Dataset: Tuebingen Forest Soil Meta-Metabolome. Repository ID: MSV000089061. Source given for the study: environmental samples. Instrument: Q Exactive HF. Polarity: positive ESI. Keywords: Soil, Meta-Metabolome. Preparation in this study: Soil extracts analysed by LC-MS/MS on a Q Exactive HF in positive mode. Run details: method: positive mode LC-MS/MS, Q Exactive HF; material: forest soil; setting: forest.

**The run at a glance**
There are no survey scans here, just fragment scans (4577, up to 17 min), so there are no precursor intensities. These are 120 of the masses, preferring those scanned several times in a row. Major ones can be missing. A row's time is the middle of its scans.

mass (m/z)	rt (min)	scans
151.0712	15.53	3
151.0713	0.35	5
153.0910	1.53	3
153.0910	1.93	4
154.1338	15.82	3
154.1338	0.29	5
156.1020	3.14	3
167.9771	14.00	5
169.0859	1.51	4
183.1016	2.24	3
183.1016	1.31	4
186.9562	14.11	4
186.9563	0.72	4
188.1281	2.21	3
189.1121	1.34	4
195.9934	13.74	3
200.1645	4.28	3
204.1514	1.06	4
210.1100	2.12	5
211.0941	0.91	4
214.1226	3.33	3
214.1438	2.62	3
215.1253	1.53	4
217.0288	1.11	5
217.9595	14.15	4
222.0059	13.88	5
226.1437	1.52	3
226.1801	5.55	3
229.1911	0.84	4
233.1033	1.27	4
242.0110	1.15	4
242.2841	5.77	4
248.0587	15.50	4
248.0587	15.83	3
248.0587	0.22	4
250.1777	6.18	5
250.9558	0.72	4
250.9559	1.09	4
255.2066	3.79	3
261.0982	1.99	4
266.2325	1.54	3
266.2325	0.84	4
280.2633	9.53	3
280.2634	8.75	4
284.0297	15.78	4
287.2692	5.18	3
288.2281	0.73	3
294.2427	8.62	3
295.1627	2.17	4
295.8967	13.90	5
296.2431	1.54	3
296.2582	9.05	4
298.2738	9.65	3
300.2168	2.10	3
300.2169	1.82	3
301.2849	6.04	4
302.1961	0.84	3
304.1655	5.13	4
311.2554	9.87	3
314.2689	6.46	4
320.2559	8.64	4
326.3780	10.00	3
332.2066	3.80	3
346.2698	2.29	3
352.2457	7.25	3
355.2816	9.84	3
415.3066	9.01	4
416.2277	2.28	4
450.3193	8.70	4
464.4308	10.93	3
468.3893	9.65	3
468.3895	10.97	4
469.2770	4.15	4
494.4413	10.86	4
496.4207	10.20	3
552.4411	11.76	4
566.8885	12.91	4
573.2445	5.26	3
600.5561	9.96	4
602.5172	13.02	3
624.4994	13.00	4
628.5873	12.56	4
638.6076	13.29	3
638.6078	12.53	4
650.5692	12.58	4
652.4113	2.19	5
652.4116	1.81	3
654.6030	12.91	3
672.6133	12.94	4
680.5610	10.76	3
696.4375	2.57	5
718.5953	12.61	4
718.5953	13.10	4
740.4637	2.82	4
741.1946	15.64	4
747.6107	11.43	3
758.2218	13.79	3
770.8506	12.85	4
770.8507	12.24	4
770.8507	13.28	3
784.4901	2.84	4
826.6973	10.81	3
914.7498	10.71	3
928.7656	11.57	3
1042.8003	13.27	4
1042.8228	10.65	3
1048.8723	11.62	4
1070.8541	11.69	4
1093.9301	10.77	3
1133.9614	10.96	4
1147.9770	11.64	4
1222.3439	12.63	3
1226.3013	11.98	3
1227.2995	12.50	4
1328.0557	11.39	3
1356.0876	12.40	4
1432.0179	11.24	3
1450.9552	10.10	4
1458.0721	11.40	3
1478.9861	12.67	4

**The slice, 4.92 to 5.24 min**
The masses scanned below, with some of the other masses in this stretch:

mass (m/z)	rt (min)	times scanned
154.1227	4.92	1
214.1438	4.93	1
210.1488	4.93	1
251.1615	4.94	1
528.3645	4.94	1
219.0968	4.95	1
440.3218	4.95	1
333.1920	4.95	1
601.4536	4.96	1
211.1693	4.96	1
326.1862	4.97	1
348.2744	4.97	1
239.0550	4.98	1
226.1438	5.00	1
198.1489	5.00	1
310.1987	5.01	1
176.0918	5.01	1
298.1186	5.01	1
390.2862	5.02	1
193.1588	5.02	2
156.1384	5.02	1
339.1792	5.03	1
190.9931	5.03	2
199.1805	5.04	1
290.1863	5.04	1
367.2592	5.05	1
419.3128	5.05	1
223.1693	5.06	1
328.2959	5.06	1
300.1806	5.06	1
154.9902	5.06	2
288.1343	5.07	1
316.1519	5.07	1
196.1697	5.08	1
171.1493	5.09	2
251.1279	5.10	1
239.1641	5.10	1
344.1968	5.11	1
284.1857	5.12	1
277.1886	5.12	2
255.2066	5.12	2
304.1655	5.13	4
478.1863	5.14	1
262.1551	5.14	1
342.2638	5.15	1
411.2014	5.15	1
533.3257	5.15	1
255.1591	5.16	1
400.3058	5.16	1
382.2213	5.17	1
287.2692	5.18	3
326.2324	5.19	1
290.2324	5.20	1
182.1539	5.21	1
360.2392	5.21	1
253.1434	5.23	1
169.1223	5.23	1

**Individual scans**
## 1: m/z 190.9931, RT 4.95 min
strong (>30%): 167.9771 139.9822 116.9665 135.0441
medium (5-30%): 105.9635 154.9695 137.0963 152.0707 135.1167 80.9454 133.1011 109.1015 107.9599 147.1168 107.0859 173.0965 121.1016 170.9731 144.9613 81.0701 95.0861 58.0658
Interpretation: Likely inorganic or metal-containing ion. Estimated probability 0.80.

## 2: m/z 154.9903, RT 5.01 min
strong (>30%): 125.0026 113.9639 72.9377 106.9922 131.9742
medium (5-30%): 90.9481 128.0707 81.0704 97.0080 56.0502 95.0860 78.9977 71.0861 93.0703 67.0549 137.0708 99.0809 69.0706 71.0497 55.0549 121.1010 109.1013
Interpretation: Likely iron adduct ion: FeC4H7N2O+. Estimated probability 0.90.

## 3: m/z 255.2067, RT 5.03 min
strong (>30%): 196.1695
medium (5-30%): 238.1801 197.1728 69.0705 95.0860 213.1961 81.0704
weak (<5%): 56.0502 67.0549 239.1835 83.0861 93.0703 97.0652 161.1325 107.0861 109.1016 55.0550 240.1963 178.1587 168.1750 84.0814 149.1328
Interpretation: The ion is C14H27N2O2+. Estimated probability 0.96.
Assigned peaks: 56.0502 C3H6N+; 69.0705 C5H9+; 81.0704 C6H9+; 95.0860 C7H11+; 196.1695 C12H22NO+ loss of C2H5NO; 213.1961 C12H25N2O+ loss of C2H2O; 238.1801 C14H24NO2+ loss of NH3

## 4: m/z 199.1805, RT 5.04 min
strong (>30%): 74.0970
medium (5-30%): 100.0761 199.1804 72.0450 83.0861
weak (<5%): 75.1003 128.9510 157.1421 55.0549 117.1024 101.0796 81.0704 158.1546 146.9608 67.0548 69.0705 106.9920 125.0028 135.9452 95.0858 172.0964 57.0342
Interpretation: C11H23N2O+; most likely C11H22N2O as [M+H]+. No structure assigned. Estimated probability 0.95.
Ranked candidates for C11H22N2O [M+H]+: 20% 3-cyclohexyl-1,1-diethylurea, CCN(CC)C(=O)NC1CCCCC1; 80% not listed
Assigned peaks: 72.0450 C3H6NO+; 74.0970 C4H12N+; 83.0861 C6H11+; 100.0761 C5H10NO+ loss of C6H13N; 199.1804 C11H23N2O+ precursor

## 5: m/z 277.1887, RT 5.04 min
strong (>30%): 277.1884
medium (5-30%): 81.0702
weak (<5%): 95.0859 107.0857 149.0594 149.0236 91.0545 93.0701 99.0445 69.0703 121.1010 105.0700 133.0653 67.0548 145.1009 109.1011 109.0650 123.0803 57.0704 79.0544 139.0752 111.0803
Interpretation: The ion is C14H26N2NaO2+. Another ion of the same compound would help confirm this. Estimated probability 0.94.
Assigned peaks: 57.0704 C4H9+; 67.0548 C5H7+; 69.0703 C5H9+; 79.0544 C6H7+; 81.0702 C6H9+; 91.0545 C7H7+; 93.0701 C7H9+; 95.0859 C7H11+; 99.0445 C5H7O2+; 105.0700 C8H9+; 107.0857 C8H11+; 109.0650 C7H9O+; 109.1011 C8H13+; 111.0803 C7H11O+; 121.1010 C9H13+; 123.0803 C8H11O+; 133.0653 C9H9O+; 139.0752 C8H11O2+; 145.1009 C11H13+; 149.0594 C9H9O2+; 277.1884 C14H26N2NaO2+ precursor

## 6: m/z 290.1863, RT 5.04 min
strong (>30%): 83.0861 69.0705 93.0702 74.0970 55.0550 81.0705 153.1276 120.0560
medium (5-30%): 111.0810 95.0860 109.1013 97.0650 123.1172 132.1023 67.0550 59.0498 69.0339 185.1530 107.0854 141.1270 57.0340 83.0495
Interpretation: Candidate ion formulas, none certain: C16H24N3O2+ 0.62. Top candidate: [M+H]+ of C16H23N3O2. Assuming C16H24N3O2+: fragment formulas: 153.1276 C10H17O+, 141.1270 C9H17O+, 132.1023 C6H14NO2+, 123.1172 C9H15+, 120.0560 C6H6N3+, 111.0810 C7H11O+, 109.1013 C8H13+, 107.0854 C8H11+, 97.0650 C6H9O+, 95.0860 C7H11+, 93.0702 C7H9+, 83.0861 C6H11+, 83.0495 C5H7O+, 81.0705 C6H9+, 74.0970 C4H12N+, 69.0705 C5H9+, 69.0339 C4H5O+, 67.0550 C5H7+, 59.0498 C3H7O+, 57.0340 C3H5O+, 55.0550 C4H7+.

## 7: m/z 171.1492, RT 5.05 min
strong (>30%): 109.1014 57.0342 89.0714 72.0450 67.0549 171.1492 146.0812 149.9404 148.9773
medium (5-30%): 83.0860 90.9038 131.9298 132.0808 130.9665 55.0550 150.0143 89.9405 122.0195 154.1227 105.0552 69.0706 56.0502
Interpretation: C9H19N2O+; most likely C9H18N2O as [M+H]+. No structure assigned. Estimated probability 0.78.
Assigned peaks: 55.0550 C4H7+; 56.0502 C3H6N+; 57.0342 C3H5O+; 67.0549 C5H7+; 69.0706 C5H9+; 72.0450 C3H6NO+ loss of C6H13N; 83.0860 C6H11+ loss of C3H8N2O; 89.0714 C3H9N2O+ loss of C6H10; 109.1014 C8H13+ loss of CH6N2O; 154.1227 C9H16NO+ loss of NH3; 171.1492 C9H19N2O+ precursor

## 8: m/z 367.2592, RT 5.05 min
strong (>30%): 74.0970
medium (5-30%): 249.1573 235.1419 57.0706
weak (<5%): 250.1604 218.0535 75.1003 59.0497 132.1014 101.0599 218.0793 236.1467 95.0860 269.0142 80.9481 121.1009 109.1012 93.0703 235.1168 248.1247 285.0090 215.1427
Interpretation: Tentative composition C20H35N2O4+. Estimated probability 0.54.
Assigned peaks: 57.0706 C4H9+; 74.0970 C4H12N+

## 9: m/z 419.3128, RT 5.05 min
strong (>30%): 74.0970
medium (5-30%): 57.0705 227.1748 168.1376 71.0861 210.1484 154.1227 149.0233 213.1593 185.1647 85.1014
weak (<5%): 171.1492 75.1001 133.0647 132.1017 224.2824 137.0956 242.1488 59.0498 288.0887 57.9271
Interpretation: Fragments with one fitting formula: 85.1014 C6H13+, 74.0970 C4H12N+, 71.0861 C5H11+, 57.0705 C4H9+.

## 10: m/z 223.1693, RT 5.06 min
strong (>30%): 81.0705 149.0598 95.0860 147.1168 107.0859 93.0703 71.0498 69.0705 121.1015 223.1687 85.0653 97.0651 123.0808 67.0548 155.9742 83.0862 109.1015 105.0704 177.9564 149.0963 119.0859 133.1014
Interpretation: The ion is C14H23O2+. Estimated probability 1.00.
Assigned peaks: 67.0548 C5H7+; 69.0705 C5H9+; 71.0498 C4H7O+; 81.0705 C6H9+; 83.0862 C6H11+; 85.0653 C5H9O+; 93.0703 C7H9+; 95.0860 C7H11+; 97.0651 C6H9O+; 105.0704 C8H9+; 107.0859 C8H11+; 109.1015 C8H13+; 119.0859 C9H11+; 121.1015 C9H13+; 123.0808 C8H11O+; 133.1014 C10H13+ loss of C4H10O2; 147.1168 C11H15+ loss of C3H8O2; 149.0963 C10H13O+ loss of C4H10O; 223.1687 C14H23O2+ precursor

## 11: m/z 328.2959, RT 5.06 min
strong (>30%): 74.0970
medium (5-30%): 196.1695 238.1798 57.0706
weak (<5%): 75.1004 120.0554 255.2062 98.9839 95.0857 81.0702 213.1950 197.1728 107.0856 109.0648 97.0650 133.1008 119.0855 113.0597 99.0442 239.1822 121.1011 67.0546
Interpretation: Candidate ion formulas, none certain: C18H38N3O2+ 0.21. Fragments with one fitting formula: 74.0970 C4H12N+.

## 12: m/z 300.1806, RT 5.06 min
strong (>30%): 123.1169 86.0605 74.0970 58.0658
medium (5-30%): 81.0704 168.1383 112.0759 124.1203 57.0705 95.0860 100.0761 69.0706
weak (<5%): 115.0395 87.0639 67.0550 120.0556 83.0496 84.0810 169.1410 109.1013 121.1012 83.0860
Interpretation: The ion is C15H26NO5+. Estimated probability 0.99.
Assigned peaks: 57.0705 C4H9+; 58.0658 C3H8N+; 69.0706 C5H9+; 74.0970 C4H12N+; 81.0704 C6H9+; 86.0605 C4H8NO+; 95.0860 C7H11+; 100.0761 C5H10NO+; 112.0759 C6H10NO+; 115.0395 C5H7O3+; 123.1169 C9H15+; 168.1383 C10H18NO+

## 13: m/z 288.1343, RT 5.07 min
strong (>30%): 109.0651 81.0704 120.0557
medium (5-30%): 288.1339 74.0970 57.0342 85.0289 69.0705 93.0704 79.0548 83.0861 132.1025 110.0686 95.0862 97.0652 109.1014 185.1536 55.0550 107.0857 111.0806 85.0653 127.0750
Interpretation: Candidate ion formulas, none certain: C15H18N3O3+ 0.82. Top candidate: [M+H]+ of C15H17N3O3. Assuming C15H18N3O3+: fragment formulas: 127.0750 C7H11O2+, 120.0557 C6H6N3+, 111.0806 C7H11O+, 109.1014 C8H13+, 109.0651 C7H9O+, 107.0857 C8H11+, 97.0652 C6H9O+, 95.0862 C7H11+, 93.0704 C7H9+, 85.0653 C5H9O+, 85.0289 C4H5O2+, 83.0861 C6H11+, 81.0704 C6H9+, 79.0548 C6H7+, 74.0970 C4H12N+, 69.0705 C5H9+, 57.0342 C3H5O+, 55.0550 C4H7+.

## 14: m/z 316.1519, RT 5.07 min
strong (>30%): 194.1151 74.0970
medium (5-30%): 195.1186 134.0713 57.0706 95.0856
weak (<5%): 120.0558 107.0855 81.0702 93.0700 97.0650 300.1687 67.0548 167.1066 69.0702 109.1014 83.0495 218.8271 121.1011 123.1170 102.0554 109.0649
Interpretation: Fragments with one fitting formula: 134.0713 C7H8N3+, 95.0856 C7H11+, 74.0970 C4H12N+.

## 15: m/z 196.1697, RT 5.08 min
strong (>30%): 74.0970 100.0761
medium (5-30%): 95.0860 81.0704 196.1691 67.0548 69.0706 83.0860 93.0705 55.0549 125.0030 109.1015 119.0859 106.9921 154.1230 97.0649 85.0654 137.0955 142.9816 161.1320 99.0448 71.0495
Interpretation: The ion is C12H22NO+. Estimated probability 0.97.
Assigned peaks: 55.0549 C4H7+; 67.0548 C5H7+; 69.0706 C5H9+; 71.0495 C4H7O+; 74.0970 C4H12N+; 81.0704 C6H9+; 83.0860 C6H11+; 85.0654 C5H9O+; 93.0705 C7H9+; 95.0860 C7H11+; 97.0649 C6H9O+ loss of C6H13N; 100.0761 C5H10NO+ loss of C7H12; 109.1015 C8H13+ loss of C4H9NO; 119.0859 C9H11+; 154.1230 C9H16NO+ loss of C3H6; 196.1691 C12H22NO+ precursor

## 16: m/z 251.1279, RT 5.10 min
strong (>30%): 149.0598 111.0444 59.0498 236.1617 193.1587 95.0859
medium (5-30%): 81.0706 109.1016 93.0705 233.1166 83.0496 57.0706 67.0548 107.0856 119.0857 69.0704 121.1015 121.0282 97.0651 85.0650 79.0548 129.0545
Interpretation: C14H19O4+; most likely C14H18O4 as [M+H]+. No structure assigned. Estimated probability 0.96.
Assigned peaks: 57.0706 C4H9+; 59.0498 C3H7O+; 67.0548 C5H7+; 69.0704 C5H9+; 79.0548 C6H7+; 81.0706 C6H9+; 83.0496 C5H7O+; 85.0650 C5H9O+; 93.0705 C7H9+; 95.0859 C7H11+; 97.0651 C6H9O+; 107.0856 C8H11+; 109.1016 C8H13+; 111.0444 C6H7O2+; 119.0857 C9H11+; 121.0282 C7H5O2+; 121.1015 C9H13+; 129.0545 C6H9O3+; 149.0598 C9H9O2+

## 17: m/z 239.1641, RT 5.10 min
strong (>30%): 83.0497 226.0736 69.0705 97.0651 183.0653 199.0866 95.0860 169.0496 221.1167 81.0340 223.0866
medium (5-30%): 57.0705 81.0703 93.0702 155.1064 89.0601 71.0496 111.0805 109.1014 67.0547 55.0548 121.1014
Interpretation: The ion is C14H23O3+. Estimated probability 0.96.
Assigned peaks: 55.0548 C4H7+; 57.0705 C4H9+; 67.0547 C5H7+; 69.0705 C5H9+; 71.0496 C4H7O+; 81.0340 C5H5O+; 81.0703 C6H9+; 83.0497 C5H7O+; 93.0702 C7H9+; 95.0860 C7H11+; 97.0651 C6H9O+; 109.1014 C8H13+; 111.0805 C7H11O+; 121.1014 C9H13+; 155.1064 C9H15O2+ loss of C5H8O

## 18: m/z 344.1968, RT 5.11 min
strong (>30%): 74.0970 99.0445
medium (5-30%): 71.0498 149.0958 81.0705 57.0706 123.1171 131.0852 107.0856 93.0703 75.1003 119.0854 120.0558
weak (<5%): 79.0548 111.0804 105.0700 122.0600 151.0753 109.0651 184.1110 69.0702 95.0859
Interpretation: Tentative composition C19H26N3O3+. Estimated probability 0.54.
Assigned peaks: 57.0706 C4H9+; 71.0498 C4H7O+; 74.0970 C4H12N+; 81.0705 C6H9+; 93.0703 C7H9+; 99.0445 C5H7O2+; 107.0856 C8H11+; 119.0854 C9H11+; 120.0558 C6H6N3+; 123.1171 C9H15+; 131.0852 C10H11+; 149.0958 C10H13O+

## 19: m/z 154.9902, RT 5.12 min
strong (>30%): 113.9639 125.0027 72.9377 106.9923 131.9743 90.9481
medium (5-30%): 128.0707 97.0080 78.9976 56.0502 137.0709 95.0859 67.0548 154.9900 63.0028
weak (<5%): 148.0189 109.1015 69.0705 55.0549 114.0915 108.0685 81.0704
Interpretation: Likely iron adduct ion: FeC4H7N2O+. Estimated probability 0.90.

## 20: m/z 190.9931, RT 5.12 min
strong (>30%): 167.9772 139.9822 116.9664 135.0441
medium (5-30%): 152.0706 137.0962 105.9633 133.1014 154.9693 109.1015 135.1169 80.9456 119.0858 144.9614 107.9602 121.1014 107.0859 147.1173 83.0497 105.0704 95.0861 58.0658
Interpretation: Likely inorganic or metal-containing ion. Estimated probability 0.80.

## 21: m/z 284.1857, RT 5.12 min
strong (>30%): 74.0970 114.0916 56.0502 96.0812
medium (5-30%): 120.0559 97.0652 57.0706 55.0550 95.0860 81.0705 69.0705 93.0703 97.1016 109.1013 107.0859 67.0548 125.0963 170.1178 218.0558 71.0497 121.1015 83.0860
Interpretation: The ion is C15H26NO4+. Estimated probability 0.99.
Assigned peaks: 55.0550 C4H7+; 56.0502 C3H6N+; 57.0706 C4H9+; 67.0548 C5H7+; 69.0705 C5H9+; 71.0497 C4H7O+; 74.0970 C4H12N+; 81.0705 C6H9+; 83.0860 C6H11+; 93.0703 C7H9+; 95.0860 C7H11+; 96.0812 C6H10N+; 97.0652 C6H9O+; 97.1016 C7H13+; 107.0859 C8H11+; 109.1013 C8H13+; 114.0916 C6H12NO+; 121.1015 C9H13+; 125.0963 C8H13O+; 170.1178 C9H16NO2+

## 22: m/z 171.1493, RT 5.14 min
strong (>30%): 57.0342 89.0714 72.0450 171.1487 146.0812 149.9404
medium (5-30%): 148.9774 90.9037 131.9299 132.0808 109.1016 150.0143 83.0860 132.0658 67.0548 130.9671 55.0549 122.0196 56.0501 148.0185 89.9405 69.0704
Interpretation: C9H19N2O+; most likely C9H18N2O as [M+H]+. No structure assigned. Estimated probability 0.81.
Assigned peaks: 55.0549 C4H7+; 56.0501 C3H6N+; 57.0342 C3H5O+; 67.0548 C5H7+; 69.0704 C5H9+; 72.0450 C3H6NO+ loss of C6H13N; 83.0860 C6H11+ loss of C3H8N2O; 89.0714 C3H9N2O+ loss of C6H10; 109.1016 C8H13+ loss of CH6N2O; 171.1487 C9H19N2O+ precursor

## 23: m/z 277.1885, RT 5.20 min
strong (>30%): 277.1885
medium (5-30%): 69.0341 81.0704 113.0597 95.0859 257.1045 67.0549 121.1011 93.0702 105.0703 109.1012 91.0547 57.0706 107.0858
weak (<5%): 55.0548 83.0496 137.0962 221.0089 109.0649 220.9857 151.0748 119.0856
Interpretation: The ion is C14H26N2NaO2+. Another ion of the same compound would help confirm this. Estimated probability 0.94.
Assigned peaks: 55.0548 C4H7+; 57.0706 C4H9+; 67.0549 C5H7+; 69.0341 C4H5O+; 81.0704 C6H9+; 83.0496 C5H7O+; 91.0547 C7H7+; 93.0702 C7H9+; 95.0859 C7H11+; 105.0703 C8H9+; 107.0858 C8H11+; 109.0649 C7H9O+; 109.1012 C8H13+; 113.0597 C6H9O2+; 119.0856 C9H11+; 121.1011 C9H13+; 137.0962 C9H13O+; 277.1885 C14H26N2NaO2+ precursor

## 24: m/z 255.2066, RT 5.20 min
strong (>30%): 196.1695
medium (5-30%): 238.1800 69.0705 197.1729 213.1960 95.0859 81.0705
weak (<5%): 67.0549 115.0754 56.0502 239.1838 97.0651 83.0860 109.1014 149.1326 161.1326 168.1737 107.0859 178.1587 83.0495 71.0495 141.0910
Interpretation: The ion is C14H27N2O2+. Estimated probability 0.96.
Assigned peaks: 67.0549 C5H7+; 69.0705 C5H9+; 81.0705 C6H9+; 95.0859 C7H11+; 196.1695 C12H22NO+ loss of C2H5NO; 213.1960 C12H25N2O+ loss of C2H2O; 238.1800 C14H24NO2+ loss of NH3

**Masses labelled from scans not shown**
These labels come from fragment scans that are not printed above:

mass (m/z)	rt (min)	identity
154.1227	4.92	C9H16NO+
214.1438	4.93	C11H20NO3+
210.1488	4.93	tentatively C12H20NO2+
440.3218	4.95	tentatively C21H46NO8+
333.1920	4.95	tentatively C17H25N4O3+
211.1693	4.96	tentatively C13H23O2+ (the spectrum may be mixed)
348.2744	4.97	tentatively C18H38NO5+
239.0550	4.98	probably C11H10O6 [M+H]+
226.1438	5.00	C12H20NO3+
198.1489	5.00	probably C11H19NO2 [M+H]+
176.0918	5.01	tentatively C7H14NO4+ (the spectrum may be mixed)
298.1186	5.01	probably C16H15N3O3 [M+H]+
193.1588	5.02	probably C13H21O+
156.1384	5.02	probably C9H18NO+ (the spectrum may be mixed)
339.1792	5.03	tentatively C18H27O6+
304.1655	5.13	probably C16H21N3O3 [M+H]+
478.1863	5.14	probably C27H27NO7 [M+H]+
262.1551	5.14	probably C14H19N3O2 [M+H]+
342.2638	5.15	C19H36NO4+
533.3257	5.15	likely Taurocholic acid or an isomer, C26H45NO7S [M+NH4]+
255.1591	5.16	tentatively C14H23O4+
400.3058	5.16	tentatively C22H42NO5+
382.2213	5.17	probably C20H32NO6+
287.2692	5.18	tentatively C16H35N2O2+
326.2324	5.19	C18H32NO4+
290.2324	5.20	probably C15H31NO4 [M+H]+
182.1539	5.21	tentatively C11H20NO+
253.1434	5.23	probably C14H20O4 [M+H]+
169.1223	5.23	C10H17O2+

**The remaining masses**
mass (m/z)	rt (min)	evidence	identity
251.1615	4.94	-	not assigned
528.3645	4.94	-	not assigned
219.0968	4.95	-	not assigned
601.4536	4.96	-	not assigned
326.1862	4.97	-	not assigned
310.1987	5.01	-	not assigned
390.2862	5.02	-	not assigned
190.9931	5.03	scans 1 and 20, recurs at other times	probably an inorganic or metal-containing ion (perhaps background, or a peak's tail)
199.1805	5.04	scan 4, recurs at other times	probably C11H22N2O [M+H]+ (perhaps background, or a peak's tail)
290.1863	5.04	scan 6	not assigned
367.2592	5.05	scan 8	tentatively C20H35N2O4+
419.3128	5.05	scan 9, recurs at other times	not assigned (perhaps background, or a peak's tail)
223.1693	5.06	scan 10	C14H23O2+
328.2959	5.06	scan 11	not assigned
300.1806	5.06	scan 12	C15H26NO5+
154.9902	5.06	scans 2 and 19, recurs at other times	probably an iron adduct ion (perhaps background, or a peak's tail)
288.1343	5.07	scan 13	not assigned
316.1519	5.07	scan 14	not assigned
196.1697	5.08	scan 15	C12H22NO+
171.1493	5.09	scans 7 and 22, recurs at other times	probably C9H18N2O [M+H]+ (perhaps background, or a peak's tail)
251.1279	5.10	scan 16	probably C14H18O4 [M+H]+
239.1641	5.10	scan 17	C14H23O3+
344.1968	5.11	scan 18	tentatively C19H26N3O3+
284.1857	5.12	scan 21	C15H26NO4+
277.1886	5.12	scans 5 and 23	probably C14H26N2NaO2+
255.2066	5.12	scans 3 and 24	C14H27N2O2+
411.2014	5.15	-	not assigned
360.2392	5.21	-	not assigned